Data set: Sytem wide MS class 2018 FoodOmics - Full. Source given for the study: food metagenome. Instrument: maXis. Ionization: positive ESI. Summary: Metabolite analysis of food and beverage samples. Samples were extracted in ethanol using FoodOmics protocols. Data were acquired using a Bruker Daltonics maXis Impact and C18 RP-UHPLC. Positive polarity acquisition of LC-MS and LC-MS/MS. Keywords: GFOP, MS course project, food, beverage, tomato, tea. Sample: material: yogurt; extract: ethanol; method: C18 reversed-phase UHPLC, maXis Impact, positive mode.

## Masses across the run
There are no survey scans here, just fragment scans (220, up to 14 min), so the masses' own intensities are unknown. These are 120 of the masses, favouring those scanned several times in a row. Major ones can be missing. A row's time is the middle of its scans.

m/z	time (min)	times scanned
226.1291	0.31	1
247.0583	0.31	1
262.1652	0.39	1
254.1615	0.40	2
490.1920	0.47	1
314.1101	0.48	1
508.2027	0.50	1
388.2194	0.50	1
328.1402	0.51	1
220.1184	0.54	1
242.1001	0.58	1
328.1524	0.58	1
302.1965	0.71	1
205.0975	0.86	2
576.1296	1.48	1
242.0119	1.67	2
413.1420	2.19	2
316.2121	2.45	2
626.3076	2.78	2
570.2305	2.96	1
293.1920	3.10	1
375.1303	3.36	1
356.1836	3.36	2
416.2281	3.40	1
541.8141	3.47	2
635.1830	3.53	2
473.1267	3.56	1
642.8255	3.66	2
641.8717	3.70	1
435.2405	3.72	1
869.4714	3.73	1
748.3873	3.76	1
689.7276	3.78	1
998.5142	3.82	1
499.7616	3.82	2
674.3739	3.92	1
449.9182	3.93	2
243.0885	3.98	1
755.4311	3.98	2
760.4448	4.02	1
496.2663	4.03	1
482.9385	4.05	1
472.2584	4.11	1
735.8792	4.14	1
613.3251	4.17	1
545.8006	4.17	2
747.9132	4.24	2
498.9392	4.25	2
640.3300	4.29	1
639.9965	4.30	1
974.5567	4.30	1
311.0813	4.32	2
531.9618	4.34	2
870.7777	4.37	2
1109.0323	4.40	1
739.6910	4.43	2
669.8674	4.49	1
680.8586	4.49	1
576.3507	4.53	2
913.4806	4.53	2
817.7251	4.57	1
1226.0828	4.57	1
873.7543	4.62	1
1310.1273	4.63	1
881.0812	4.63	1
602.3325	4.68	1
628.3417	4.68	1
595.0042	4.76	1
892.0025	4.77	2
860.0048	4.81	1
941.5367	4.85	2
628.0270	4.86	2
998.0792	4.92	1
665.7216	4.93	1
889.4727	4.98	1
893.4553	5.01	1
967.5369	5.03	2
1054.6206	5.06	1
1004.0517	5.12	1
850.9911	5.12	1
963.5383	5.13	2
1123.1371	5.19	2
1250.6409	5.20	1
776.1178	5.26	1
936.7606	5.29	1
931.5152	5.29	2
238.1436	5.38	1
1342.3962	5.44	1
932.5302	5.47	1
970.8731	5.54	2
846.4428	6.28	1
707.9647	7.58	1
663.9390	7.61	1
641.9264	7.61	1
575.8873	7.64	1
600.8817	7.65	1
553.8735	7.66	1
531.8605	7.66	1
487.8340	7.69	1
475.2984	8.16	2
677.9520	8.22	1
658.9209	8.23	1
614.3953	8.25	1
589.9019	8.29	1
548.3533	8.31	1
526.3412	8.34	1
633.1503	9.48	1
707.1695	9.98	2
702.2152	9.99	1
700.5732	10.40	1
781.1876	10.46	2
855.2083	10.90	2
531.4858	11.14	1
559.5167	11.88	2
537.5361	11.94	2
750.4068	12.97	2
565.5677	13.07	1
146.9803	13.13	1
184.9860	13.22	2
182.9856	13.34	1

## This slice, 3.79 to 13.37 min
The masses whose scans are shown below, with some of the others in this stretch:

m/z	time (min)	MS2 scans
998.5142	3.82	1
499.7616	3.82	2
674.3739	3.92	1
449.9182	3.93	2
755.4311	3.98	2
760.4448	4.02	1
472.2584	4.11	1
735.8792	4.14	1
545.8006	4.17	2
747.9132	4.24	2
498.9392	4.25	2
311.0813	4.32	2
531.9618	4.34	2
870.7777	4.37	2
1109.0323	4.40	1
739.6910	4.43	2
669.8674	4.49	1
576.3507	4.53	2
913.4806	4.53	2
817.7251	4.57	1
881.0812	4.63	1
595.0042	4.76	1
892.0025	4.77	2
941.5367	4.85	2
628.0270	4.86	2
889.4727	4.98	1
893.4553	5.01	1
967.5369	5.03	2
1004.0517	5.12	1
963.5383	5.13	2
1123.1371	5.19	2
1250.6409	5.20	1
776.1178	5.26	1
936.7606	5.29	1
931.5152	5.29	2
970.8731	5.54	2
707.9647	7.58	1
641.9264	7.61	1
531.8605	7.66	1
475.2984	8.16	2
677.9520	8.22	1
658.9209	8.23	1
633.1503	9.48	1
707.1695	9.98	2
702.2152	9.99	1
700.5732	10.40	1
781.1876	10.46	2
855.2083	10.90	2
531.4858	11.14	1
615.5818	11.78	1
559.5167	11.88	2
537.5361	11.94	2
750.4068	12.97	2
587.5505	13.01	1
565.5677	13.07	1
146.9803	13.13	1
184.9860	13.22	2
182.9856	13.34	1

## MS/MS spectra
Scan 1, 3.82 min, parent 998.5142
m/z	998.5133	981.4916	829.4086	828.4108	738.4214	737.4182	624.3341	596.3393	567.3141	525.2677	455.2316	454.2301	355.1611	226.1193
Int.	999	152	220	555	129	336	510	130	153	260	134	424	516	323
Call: Precursor loses NH3 to 981.4916.

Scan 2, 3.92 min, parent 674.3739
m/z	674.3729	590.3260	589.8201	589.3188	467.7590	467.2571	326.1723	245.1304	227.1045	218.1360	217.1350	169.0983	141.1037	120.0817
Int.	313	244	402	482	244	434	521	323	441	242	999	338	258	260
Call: Fragments with one fitting formula: 141.1037 C7H13N2O+, 120.0817 C8H10N+.

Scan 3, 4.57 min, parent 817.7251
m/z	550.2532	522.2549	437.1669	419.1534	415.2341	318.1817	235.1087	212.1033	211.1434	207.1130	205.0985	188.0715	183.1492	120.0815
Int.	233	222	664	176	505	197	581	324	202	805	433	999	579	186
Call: Fragments with one fitting formula: 120.0815 C8H10N+.

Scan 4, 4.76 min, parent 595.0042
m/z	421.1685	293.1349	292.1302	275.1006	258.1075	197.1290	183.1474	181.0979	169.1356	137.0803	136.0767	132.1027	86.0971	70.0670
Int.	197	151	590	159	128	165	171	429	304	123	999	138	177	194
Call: Fragments with one fitting formula: 169.1356 C9H17N2O+, 86.0971 C5H12N+.

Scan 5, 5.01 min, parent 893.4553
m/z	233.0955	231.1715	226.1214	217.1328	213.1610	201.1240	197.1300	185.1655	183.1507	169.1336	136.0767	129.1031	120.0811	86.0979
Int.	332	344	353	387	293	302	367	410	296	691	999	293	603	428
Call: Ion formula probably C45H62N7O12+. The selected precursor is its M+1 isotope peak. Estimated probability 0.52.

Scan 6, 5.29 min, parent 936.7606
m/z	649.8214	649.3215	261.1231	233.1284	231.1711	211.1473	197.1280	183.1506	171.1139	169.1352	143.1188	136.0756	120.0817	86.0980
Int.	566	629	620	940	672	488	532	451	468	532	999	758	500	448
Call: Fragments with one fitting formula: 169.1352 C9H17N2O+, 120.0817 C8H10N+.

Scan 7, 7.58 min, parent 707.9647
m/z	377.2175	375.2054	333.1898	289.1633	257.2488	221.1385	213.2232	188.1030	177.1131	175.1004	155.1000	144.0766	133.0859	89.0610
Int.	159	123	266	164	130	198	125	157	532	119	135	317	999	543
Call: Fragments with one fitting formula: 144.0766 C5H10N3O2+, 89.0610 C4H9O2+.

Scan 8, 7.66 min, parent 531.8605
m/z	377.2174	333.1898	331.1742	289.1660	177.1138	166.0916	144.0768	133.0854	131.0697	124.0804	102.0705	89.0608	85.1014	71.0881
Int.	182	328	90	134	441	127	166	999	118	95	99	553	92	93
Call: Fragments with one fitting formula: 144.0768 C5H10N3O2+, 89.0608 C4H9O2+, 85.1014 C6H13+.

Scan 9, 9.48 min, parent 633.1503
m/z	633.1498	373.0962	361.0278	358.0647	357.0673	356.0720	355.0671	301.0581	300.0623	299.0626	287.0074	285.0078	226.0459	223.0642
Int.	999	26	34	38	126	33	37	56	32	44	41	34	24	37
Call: Reads as siloxane background ion. Estimated probability 0.95.

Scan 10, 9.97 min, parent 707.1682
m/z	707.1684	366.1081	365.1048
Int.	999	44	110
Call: Reads as siloxane background ion. A better scan would help confirm this. Estimated probability 0.93.

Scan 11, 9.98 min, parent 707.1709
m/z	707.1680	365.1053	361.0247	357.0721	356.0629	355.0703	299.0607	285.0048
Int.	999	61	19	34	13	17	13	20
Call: Reads as siloxane background ion. A better scan would help confirm this. Estimated probability 0.93.

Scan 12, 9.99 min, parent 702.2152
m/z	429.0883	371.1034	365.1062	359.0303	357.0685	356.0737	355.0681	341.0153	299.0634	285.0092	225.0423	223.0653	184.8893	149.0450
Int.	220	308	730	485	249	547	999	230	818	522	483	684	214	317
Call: Reads as siloxane background ion. Estimated probability 0.95.

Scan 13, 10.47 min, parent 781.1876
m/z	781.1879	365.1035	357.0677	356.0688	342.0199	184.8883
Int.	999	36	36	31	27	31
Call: Reads as siloxane background ion. A better scan would help confirm this. Estimated probability 0.93.

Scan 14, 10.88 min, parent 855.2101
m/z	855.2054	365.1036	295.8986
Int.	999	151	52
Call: Reads as siloxane background ion. A better scan would help confirm this. Estimated probability 0.93.

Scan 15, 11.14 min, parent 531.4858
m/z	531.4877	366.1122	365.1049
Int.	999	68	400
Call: The ion is C32H64N2NaO2+. Another ion of the same compound would help confirm this.

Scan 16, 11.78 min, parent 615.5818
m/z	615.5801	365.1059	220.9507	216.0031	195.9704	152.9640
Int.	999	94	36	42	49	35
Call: Reads as inorganic or metal-containing ion. A better scan would help confirm this. Estimated probability 0.78.

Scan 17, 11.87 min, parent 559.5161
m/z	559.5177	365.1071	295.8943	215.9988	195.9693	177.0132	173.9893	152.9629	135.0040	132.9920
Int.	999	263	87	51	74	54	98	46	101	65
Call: The ion is C34H68N2NaO2+. Another ion of the same compound would help confirm this.

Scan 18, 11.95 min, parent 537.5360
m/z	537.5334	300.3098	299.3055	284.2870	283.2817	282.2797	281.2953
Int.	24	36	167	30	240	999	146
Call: [M+H]+ of C34H68N2O2; a weak lead is N-[2-(hexadecanoylamino)ethyl]hexadecanamide, CCCCCCCCCCCCCCCC(=O)NCCNC(=O)CCCCCCCCCCCCCCC or something close to it. A better scan would help confirm this. Estimated probability 0.59.
Peak formulas, by exact mass: 537.5334 precursor | 282.2797 C18H36NO+ | 281.2953 C18H37N2+

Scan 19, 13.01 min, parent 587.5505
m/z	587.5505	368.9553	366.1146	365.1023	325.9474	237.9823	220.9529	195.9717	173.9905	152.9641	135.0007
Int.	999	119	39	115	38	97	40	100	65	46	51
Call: The ion is C36H72N2NaO2+. Another ion of the same compound would help confirm this.

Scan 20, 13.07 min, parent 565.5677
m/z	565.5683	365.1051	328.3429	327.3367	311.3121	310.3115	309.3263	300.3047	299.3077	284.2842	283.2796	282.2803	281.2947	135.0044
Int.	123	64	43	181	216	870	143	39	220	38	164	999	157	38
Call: Likely N-[2-(hexadecanoylamino)ethyl]octadecanamide, CCCCCCCCCCCCCCCCCC(=O)NCCNC(=O)CCCCCCCCCCCCCCC or a close isomer (C36H72N2O2, [M+H]+). Estimated probability 0.73. Likely class: Fatty Acyls.
Peak formulas, by exact mass: 565.5683 precursor | 310.3115 C20H40NO+ | 309.3263 C20H41N2+ | 299.3077 C18H39N2O+ | 282.2803 C18H36NO+

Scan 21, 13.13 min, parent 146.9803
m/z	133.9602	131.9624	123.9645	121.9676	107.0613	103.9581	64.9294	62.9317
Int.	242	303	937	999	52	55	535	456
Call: Reads as inorganic or metal-containing ion. Estimated probability 0.80.

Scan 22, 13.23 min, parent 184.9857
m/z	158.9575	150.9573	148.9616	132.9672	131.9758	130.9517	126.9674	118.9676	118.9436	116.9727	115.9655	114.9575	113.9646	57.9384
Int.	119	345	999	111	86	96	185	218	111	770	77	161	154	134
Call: Reads as inorganic or metal-containing ion. Estimated probability 0.80.

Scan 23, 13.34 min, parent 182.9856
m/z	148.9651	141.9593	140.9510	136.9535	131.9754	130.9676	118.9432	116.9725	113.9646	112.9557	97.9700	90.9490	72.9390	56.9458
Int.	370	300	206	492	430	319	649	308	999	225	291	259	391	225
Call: Reads as inorganic or metal-containing ion. Estimated probability 0.80.

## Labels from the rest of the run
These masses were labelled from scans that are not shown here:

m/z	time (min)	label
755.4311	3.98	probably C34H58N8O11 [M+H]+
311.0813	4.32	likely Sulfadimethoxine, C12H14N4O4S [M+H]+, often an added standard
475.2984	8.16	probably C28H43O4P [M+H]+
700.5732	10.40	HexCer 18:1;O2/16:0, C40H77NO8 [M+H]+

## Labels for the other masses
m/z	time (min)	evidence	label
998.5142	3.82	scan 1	unlabelled
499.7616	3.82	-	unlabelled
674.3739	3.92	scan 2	unlabelled
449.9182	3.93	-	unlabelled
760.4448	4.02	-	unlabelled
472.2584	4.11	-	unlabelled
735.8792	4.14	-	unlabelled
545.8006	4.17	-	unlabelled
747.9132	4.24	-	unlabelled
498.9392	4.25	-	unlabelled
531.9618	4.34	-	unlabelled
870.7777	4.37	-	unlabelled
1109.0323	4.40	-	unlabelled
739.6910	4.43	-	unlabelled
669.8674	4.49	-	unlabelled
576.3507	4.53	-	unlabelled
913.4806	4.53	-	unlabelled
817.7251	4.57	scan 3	unlabelled
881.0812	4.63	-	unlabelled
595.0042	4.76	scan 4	unlabelled
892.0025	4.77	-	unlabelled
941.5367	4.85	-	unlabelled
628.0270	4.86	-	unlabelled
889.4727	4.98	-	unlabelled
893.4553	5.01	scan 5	perhaps an isotope peak of C45H62N7O12+
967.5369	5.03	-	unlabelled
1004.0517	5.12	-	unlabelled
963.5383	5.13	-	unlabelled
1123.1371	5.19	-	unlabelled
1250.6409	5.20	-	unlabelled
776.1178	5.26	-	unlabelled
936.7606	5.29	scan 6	unlabelled
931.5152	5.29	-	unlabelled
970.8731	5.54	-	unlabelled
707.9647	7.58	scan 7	unlabelled
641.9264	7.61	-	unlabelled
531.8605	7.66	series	likely an ethoxylated polymer, in a series with steps of C2H4O
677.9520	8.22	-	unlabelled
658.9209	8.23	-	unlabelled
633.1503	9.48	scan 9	probably a siloxane background ion
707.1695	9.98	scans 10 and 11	probably a siloxane background ion
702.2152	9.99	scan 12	probably a siloxane background ion
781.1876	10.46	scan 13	probably a siloxane background ion
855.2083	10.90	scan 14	probably a siloxane background ion
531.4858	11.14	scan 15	probably C32H64N2NaO2+
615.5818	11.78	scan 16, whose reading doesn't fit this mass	unlabelled
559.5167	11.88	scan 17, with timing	probably [M+Na]+ of the molecule that gives 537.5361 (tentatively N-[2-(hexadecanoylamino)ethyl]hexadecanamide or an isomer), usually a lab contaminant
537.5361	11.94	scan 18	tentatively N-[2-(hexadecanoylamino)ethyl]hexadecanamide or an isomer, C34H68N2O2 [M+H]+, usually a lab contaminant
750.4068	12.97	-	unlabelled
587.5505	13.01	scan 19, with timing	probably [M+Na]+ of the molecule that gives 565.5677 (likely N-[2-(hexadecanoylamino)ethyl]octadecanamide or an isomer), usually a lab contaminant
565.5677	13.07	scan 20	likely N-[2-(hexadecanoylamino)ethyl]octadecanamide or an isomer, C36H72N2O2 [M+H]+, usually a lab contaminant
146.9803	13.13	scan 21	probably an inorganic or metal-containing ion
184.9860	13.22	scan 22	probably an inorganic or metal-containing ion
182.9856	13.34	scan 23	probably an inorganic or metal-containing ion

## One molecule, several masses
- At 11.94 min, 2 masses probably come from one molecule, tentatively N-[2-(hexadecanoylamino)ethyl]hexadecanamide or an isomer (C34H68N2O2), usually a lab contaminant: 537.5361 [M+H]+ and 559.5167 [M+Na]+.
- At 13.07 min, 2 masses probably come from one molecule, likely N-[2-(hexadecanoylamino)ethyl]octadecanamide or an isomer (C36H72N2O2), usually a lab contaminant: 565.5677 [M+H]+ and 587.5505 [M+Na]+.